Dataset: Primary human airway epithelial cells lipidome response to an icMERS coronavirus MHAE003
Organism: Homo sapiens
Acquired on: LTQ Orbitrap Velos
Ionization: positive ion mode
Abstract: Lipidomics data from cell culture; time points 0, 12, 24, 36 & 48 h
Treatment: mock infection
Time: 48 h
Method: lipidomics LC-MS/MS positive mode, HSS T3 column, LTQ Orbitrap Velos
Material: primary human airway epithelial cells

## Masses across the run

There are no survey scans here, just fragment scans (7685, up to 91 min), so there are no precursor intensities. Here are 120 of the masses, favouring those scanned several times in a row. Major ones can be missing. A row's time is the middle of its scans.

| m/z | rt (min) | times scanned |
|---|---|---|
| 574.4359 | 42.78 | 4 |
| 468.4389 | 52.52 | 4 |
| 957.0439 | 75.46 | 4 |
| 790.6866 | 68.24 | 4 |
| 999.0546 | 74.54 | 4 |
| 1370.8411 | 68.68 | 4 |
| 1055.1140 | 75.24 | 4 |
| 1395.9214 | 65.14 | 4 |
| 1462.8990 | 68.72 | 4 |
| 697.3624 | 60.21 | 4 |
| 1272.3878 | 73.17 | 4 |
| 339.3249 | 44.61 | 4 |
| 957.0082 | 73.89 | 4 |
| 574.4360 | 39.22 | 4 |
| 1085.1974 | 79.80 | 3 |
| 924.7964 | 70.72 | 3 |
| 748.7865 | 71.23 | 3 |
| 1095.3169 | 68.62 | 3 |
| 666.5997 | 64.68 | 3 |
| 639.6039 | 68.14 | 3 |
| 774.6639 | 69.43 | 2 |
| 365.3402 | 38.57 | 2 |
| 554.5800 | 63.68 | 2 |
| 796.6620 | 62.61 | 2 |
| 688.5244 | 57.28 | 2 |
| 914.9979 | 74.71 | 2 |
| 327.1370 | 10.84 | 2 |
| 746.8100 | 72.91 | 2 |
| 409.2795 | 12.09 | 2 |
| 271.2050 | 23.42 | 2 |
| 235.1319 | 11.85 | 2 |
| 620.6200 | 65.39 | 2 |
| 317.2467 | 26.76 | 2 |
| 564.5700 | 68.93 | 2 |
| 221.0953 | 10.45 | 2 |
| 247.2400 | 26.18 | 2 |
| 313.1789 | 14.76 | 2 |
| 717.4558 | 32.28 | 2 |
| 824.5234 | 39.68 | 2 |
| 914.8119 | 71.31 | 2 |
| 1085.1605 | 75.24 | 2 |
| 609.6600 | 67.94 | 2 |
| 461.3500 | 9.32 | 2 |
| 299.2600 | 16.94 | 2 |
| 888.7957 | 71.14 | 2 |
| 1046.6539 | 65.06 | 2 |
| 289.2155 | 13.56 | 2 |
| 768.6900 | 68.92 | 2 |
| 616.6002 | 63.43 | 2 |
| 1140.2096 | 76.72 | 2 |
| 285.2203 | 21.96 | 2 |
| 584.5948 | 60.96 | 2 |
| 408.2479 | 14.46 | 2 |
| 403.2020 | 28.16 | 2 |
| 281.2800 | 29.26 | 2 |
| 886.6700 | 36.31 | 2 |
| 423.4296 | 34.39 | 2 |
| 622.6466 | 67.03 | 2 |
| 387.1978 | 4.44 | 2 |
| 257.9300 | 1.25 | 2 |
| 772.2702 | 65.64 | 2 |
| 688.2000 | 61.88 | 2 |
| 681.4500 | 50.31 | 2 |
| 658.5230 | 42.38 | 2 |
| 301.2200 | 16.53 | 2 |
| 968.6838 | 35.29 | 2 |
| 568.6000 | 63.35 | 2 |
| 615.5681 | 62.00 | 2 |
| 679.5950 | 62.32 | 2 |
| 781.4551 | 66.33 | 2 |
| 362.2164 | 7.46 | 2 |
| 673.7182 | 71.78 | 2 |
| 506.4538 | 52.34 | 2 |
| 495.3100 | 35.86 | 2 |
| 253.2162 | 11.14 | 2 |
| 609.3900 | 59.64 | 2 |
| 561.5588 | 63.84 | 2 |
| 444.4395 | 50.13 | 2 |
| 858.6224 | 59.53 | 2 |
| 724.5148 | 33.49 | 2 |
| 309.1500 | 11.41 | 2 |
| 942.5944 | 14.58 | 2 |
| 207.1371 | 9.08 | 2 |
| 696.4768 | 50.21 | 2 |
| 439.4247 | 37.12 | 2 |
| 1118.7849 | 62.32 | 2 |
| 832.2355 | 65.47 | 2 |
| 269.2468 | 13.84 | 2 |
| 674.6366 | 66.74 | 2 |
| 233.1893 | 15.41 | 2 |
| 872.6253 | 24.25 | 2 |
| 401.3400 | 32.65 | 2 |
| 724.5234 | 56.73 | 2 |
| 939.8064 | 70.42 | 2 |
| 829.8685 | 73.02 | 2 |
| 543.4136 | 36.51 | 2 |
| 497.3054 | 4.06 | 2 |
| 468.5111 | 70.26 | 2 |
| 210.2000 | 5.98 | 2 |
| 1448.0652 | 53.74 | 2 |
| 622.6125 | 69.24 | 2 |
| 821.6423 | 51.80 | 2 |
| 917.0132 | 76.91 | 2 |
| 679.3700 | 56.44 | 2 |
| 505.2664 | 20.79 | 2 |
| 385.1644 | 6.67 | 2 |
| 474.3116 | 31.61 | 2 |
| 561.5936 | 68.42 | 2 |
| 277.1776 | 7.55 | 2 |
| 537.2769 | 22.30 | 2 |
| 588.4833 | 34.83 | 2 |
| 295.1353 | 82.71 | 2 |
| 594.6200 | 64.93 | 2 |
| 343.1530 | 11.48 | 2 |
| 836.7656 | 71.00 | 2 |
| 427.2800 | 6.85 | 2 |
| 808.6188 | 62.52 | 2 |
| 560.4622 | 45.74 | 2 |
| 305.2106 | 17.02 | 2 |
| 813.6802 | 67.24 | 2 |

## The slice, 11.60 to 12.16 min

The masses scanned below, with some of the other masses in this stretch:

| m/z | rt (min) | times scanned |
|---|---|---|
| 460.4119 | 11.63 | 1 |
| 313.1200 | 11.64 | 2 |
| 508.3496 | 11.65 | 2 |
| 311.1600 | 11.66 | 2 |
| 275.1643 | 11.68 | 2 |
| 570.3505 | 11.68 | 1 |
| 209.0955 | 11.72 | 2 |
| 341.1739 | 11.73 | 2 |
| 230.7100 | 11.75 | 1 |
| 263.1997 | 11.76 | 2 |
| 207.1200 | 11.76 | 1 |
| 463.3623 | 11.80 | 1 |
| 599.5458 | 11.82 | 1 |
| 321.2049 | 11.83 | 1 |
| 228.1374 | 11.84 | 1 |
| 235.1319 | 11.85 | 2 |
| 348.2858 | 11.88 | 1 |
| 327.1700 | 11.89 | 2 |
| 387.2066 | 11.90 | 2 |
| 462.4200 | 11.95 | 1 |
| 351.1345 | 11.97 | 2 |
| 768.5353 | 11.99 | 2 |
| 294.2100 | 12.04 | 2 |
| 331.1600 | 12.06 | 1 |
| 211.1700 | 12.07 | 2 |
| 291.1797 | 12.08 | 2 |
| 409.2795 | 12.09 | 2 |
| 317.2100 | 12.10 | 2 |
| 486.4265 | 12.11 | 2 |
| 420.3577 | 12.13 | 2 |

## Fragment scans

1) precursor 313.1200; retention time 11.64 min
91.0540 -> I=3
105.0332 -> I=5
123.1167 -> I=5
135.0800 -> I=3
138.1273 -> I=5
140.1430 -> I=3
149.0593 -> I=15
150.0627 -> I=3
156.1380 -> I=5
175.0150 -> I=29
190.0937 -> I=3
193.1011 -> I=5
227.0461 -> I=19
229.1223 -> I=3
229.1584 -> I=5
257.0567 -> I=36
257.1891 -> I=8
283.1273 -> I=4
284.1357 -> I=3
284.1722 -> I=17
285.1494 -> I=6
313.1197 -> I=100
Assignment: Neutral losses: C4H8 to 257.0567. Low-mass fragments fit 140.1430 C9H18N+, 138.1273 C9H16N+, 123.1167 C9H15+, 91.0540 C7H7+.

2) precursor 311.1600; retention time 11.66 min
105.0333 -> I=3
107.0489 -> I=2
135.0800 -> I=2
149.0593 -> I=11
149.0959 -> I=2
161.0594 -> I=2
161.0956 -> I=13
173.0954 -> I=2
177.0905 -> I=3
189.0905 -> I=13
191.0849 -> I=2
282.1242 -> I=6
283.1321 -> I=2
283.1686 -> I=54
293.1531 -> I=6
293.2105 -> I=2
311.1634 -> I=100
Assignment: Tentative composition C20H23O3+.
Fragment ions:
  105.0333 C7H5O+
  149.0593 C9H9O2+
  161.0594 C10H9O2+
  161.0956 C11H13O+
  177.0905 C11H13O2+
  189.0905 C12H13O2+
  282.1242 C18H18O3+•
  283.1321 C18H19O3+ loss of C2H4
  283.1686 C19H23O2+ loss of CO
  293.1531 C20H21O2+ loss of H2O
  311.1634 C20H23O3+ (precursor)

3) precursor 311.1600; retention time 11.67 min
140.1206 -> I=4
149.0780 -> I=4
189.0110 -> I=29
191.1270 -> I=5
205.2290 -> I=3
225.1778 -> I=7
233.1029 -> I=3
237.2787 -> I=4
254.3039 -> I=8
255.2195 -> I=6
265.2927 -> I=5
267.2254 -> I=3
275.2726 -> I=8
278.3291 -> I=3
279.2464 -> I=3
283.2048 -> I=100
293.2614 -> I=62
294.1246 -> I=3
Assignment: Tentative composition C18H24NaO3+. This ion alone may not settle the call. Much of the strong signal is not assigned to this ion.

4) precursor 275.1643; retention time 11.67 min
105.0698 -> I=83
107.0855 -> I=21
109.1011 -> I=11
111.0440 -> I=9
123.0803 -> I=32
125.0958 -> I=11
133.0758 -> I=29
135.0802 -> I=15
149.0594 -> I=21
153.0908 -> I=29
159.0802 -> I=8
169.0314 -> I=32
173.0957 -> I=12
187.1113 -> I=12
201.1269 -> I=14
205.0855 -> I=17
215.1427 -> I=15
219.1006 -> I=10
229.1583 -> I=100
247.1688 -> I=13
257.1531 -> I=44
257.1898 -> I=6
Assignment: Ion C17H23O3+, likely [M+H]+ of C17H22O3; structure open.
Fragment ions:
  105.0698 C8H9+
  107.0855 C8H11+
  109.1011 C8H13+
  111.0440 C6H7O2+
  123.0803 C8H11O+
  125.0958 C8H13O+
  135.0802 C9H11O+
  149.0594 C9H9O2+
  153.0908 C9H13O2+
  159.0802 C11H11O+
  173.0957 C12H13O+
  187.1113 C13H15O+ loss of C4H8O2
  201.1269 C14H17O+ loss of C3H6O2
  205.0855 C12H13O3+ loss of C5H10
  215.1427 C15H19O+ loss of C2H4O2
  219.1006 C13H15O3+ loss of C4H8
  229.1583 C16H21O+ loss of CH2O2
  247.1688 C16H23O2+ loss of CO
  257.1531 C17H21O2+ loss of H2O

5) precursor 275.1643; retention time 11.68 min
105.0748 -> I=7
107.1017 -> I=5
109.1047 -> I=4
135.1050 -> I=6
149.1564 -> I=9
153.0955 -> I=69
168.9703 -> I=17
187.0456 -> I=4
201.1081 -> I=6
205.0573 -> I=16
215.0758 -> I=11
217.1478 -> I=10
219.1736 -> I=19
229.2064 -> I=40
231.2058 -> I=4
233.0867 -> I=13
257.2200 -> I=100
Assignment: Composition C17H23O3+; not identified further. This scan alone may not settle the call. Much of the strong signal is not assigned to this ion.

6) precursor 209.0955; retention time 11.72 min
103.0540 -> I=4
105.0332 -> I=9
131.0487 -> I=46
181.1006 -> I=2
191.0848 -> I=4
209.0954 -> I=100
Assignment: Neutral formula C15H12O ([M+H]+); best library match Chalcone, SMILES O=C(C=Cc1ccccc1)c1ccccc1. Compound class: Phenylpropanoids and polyketides / Linear 1,3-diarylpropanoids.
Fragment ions:
  103.0540 C8H7+ (*C=Cc1ccccc1)
  105.0332 C7H5O+ benzoyl
  131.0487 C9H7O+ loss of C6H6
  181.1006 C14H13+ loss of CO
  191.0848 C15H11+ loss of H2O
  209.0954 C15H13O+ (precursor)

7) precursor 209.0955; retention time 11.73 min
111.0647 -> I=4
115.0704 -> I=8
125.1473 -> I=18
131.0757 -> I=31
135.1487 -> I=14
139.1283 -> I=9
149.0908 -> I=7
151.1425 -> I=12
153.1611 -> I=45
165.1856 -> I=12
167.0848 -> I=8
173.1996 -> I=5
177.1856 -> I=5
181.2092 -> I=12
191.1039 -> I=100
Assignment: Composition C15H13O+; not identified further. This scan alone may not settle the call. Much of the strong signal is not assigned to this ion.

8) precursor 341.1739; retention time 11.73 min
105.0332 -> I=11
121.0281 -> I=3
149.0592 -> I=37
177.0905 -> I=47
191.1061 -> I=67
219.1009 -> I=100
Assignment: Composition C21H25O4+; not identified further. Class: Organooxygen compounds.
Fragment ions:
  105.0332 C7H5O+
  149.0592 C9H9O2+
  177.0905 C11H13O2+
  191.1061 C12H15O2+
  219.1009 C13H15O3+

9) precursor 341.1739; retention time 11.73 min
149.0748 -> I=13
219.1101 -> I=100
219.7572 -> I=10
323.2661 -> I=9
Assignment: Composition C21H25O4+; not identified further. This scan alone may not settle the call. Much of the strong signal is not assigned to this ion.

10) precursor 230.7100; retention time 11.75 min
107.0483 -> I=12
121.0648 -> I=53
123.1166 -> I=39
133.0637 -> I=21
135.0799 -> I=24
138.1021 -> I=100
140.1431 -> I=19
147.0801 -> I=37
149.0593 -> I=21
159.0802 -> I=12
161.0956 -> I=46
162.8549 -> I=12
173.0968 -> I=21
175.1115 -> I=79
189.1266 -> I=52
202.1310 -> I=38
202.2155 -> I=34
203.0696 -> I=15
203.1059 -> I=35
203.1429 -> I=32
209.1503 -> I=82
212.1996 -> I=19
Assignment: Unknown.

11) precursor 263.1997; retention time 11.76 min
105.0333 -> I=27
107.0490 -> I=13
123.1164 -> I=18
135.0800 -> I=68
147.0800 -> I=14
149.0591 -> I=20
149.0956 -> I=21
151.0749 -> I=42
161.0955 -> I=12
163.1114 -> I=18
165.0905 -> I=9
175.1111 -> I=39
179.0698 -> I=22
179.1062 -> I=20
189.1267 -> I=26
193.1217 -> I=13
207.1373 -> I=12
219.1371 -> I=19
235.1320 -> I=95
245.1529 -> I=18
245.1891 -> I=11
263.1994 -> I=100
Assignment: Tentative composition C17H27O2+.
Fragment ions:
  105.0333 C7H5O+
  107.0490 C7H7O+
  123.1164 C9H15+
  135.0800 C9H11O+
  147.0800 C10H11O+
  149.0591 C9H9O2+
  149.0956 C10H13O+
  151.0749 C9H11O2+
  161.0955 C11H13O+
  163.1114 C11H15O+
  165.0905 C10H13O2+ loss of C7H14
  175.1111 C12H15O+ loss of C5H12O
  179.1062 C11H15O2+ loss of C6H12
  189.1267 C13H17O+ loss of C4H10O
  193.1217 C12H17O2+ loss of C5H10
  207.1373 C13H19O2+ loss of C4H8
  219.1371 C14H19O2+ loss of C3H8
  245.1891 C17H25O+ loss of H2O
  263.1994 C17H27O2+ (precursor)

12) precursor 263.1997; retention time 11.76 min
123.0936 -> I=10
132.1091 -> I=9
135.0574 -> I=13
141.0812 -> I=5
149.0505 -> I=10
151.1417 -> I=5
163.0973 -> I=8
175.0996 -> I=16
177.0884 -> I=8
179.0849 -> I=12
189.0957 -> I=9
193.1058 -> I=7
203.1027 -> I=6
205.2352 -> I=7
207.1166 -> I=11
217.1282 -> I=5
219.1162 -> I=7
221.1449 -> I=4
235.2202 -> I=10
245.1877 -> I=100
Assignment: Tentative composition C17H27O2+.

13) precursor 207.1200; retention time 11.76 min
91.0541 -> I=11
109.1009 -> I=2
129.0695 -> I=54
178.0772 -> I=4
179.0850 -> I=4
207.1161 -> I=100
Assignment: Low-mass fragments fit 91.0541 C7H7+. Possible markers: 91.0541 (benzyl or tropylium). Tentative formulas, best first: C13H19S+ 0.28.

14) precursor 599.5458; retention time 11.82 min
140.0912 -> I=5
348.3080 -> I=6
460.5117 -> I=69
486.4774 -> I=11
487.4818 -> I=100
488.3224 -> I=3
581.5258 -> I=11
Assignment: Ion C35H67N8+, likely [M+H]+ of C35H66N8; structure open. This scan alone may not settle the call.
Candidates for C35H66N8 [M+H]+, with the chance of each:
  0.20 CC(C)(C)CC(C)(C)Nc1nc2nc(n1)N(C1CC(C)(C)NC(C)(C)C1)CCCCCCN2C1CC(C)(C)NC(C)(C)C1
  0.05 Cc1nc(NC2CCCCC2)nc(N(CCCCCCN(C)C2CC(C)(C)NC(C)(C)C2)C2CC(C)(C)NC(C)(C)C2)n1
  0.75 not listed
Fragment ions:
  486.4774 C32H60N3+
  487.4818 C32H61N3+•

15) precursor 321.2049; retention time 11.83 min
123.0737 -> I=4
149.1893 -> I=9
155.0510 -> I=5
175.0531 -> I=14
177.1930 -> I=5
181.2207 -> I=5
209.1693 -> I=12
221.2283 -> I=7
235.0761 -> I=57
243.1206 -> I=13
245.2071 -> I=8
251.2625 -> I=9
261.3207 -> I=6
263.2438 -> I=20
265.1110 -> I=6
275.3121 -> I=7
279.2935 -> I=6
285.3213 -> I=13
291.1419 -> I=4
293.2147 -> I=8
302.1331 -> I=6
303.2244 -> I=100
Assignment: Tentative composition C19H29O4+. This scan alone may not settle the call. Much of the strong signal is not assigned to this ion.

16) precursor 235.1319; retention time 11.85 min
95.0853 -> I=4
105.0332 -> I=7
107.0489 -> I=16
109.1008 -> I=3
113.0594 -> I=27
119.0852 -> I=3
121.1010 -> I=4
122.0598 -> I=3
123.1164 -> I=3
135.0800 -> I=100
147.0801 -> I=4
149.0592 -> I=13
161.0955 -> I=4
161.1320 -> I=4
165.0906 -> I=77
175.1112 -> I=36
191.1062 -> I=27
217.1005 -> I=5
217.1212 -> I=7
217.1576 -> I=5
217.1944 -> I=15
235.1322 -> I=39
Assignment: Composition C14H19O3+; not identified further.
Fragment ions:
  105.0332 C7H5O+
  107.0489 C7H7O+
  113.0594 C6H9O2+
  135.0800 C9H11O+
  149.0592 C9H9O2+ loss of C5H10O
  161.1320 C12H17+ loss of C2H2O3
  165.0906 C10H13O2+ loss of C4H6O
  175.1112 C12H15O+ loss of C2H4O2
  191.1062 C12H15O2+ loss of C2H4O
  217.1212 C14H17O2+ loss of H2O
  235.1322 C14H19O3+ (precursor)

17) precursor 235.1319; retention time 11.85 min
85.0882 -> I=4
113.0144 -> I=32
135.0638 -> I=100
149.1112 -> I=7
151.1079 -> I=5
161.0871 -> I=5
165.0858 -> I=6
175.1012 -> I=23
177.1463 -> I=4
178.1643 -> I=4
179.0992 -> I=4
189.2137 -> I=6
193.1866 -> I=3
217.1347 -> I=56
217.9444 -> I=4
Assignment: Composition C14H19O3+; not identified further. This scan alone may not settle the call. Much of the strong signal is not assigned to this ion.

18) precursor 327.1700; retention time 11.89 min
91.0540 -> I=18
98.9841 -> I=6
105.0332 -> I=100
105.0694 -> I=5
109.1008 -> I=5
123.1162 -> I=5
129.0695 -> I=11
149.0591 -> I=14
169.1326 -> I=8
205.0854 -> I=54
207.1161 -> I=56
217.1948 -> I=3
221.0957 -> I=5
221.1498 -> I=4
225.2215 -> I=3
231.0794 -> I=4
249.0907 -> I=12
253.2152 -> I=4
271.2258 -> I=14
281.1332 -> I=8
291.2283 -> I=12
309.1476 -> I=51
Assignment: Low-mass fragments fit 129.0695 C10H9+, 91.0540 C7H7+. Possible markers: 91.0540 (benzyl or tropylium). Tentative formulas, best first: C19H23N2O3+ 0.09.

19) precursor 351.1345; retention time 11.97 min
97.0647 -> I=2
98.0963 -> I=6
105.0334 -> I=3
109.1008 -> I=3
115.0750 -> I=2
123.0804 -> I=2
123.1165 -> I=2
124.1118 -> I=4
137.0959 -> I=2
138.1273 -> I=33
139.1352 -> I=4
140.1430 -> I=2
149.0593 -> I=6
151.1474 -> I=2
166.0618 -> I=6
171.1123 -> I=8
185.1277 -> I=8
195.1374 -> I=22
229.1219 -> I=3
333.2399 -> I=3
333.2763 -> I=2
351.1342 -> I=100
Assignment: Low-mass fragments fit 151.1474 C11H19+, 140.1430 C9H18N+, 138.1273 C9H16N+, 124.1118 C8H14N+, 123.1165 C9H15+, 109.1008 C8H13+, 98.0963 C6H12N+. Tentative formulas, best first: C17H23N2O4S+ 0.10.

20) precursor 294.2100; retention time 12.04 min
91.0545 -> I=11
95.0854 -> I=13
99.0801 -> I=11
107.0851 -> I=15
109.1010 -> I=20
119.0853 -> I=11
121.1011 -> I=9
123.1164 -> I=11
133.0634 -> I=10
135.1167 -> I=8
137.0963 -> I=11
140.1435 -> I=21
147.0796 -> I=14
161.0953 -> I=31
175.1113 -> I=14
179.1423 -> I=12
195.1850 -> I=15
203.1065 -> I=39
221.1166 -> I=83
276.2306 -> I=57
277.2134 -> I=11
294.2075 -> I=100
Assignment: Low-mass fragments fit 91.0545 C7H7+.

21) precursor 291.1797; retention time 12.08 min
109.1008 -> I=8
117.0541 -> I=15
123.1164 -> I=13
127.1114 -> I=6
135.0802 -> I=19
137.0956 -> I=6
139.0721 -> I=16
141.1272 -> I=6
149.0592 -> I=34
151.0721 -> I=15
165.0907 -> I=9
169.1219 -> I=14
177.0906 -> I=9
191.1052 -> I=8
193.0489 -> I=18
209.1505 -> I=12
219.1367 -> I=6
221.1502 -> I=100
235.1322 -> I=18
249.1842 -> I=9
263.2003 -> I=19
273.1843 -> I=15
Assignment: Low-mass fragments fit 123.1164 C9H15+, 117.0541 C5H9O3+, 109.1008 C8H13+.

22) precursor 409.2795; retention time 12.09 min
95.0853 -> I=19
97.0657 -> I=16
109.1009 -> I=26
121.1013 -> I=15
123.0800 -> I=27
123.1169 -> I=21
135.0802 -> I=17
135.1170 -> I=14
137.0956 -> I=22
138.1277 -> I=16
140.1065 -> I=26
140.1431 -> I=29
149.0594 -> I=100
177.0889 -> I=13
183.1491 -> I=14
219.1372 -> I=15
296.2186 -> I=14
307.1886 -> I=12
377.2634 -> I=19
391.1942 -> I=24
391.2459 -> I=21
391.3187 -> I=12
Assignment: Low-mass fragments fit 140.1431 C9H18N+, 138.1277 C9H16N+, 135.1170 C10H15+, 123.1169 C9H15+, 121.1013 C9H13+, 109.1009 C8H13+, 97.0657 C6H9O+, 95.0853 C7H11+. Tentative formulas, best first: C21H37N4O4+ 0.15.

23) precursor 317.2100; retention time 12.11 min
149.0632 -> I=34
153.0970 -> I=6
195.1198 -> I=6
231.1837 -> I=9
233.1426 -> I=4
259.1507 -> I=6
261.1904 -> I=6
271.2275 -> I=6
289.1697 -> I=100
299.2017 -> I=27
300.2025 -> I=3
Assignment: Ion C20H29O3+, likely [M+H]+ of C20H28O3; structure open. Much of the strong signal is not assigned to this ion.

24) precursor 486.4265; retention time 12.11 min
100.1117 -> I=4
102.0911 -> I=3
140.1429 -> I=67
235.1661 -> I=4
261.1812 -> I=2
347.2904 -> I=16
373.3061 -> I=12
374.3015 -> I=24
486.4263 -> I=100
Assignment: Tentative composition C28H52N7+.
Candidates for C28H51N7 [M+H]+, with the chance of each:
  0.18 CCCCCCCCN(c1nc(N2CCCC2)nc(N2CCCC2)n1)C1CC(C)(C)NC(C)(C)C1
  0.82 not listed
Fragment ions:
  100.1117 C6H14N+
  140.1429 C9H18N+
  235.1661 C11H19N6+
  347.2904 C19H35N6+
  373.3061 C21H37N6+
  374.3015 C20H36N7+
  486.4263 C28H52N7+ (precursor)

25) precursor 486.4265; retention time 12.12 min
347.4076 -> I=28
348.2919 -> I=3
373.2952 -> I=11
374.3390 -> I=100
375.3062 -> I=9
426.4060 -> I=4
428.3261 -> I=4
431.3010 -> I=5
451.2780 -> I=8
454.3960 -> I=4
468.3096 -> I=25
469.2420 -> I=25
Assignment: Tentative formulas, best first: C32H56NO2+ 0.10.

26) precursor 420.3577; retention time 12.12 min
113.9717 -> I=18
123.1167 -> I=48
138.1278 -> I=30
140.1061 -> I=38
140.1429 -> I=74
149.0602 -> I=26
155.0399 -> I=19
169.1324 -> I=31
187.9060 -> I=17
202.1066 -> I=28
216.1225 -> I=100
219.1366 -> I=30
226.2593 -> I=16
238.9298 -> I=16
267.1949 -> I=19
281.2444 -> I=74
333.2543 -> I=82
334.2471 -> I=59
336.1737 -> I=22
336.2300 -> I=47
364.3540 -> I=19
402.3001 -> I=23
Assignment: Low-mass fragments fit 140.1429 C9H18N+, 138.1278 C9H16N+, 123.1167 C9H15+.

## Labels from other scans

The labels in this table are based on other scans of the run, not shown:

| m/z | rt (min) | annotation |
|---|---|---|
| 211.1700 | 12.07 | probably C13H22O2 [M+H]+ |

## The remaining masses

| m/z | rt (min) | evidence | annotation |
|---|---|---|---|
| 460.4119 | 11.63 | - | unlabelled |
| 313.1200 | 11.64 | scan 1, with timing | probably [M+K]+ of the molecule that gives 275.1643 (C17H22O3) |
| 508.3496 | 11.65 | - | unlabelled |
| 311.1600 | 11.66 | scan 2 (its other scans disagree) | tentatively C20H23O3+ |
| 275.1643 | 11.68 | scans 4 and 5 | probably C17H22O3 [M+H]+ |
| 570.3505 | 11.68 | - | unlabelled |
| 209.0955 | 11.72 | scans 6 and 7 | putatively Chalcone, C15H12O [M+H]+ |
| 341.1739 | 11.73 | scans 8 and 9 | C21H25O4+ |
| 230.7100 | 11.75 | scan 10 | unlabelled |
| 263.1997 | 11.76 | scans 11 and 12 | tentatively C17H27O2+ |
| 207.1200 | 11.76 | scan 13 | unlabelled |
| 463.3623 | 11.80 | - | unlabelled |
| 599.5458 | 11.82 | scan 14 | probably C35H66N8 [M+H]+ |
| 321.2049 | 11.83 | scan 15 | tentatively C19H29O4+ (the spectrum may be mixed) |
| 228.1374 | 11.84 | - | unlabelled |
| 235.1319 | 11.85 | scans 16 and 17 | C14H19O3+ |
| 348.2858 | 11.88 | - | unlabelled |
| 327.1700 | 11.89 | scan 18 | unlabelled |
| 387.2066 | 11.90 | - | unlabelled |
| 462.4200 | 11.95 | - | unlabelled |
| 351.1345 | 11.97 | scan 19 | unlabelled |
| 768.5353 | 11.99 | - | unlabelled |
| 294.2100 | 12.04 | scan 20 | unlabelled |
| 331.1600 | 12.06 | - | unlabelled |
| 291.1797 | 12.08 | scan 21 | unlabelled |
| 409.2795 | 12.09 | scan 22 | unlabelled |
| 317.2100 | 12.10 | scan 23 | probably C20H28O3 [M+H]+ (the spectrum may be mixed) |
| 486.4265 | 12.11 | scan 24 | tentatively C28H52N7+ |
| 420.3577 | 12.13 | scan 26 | unlabelled |

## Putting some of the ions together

- At 11.68 min, 2 masses probably come from one molecule, C17H22O3: 275.1643 [M+H]+ and 313.1200 [M+K]+.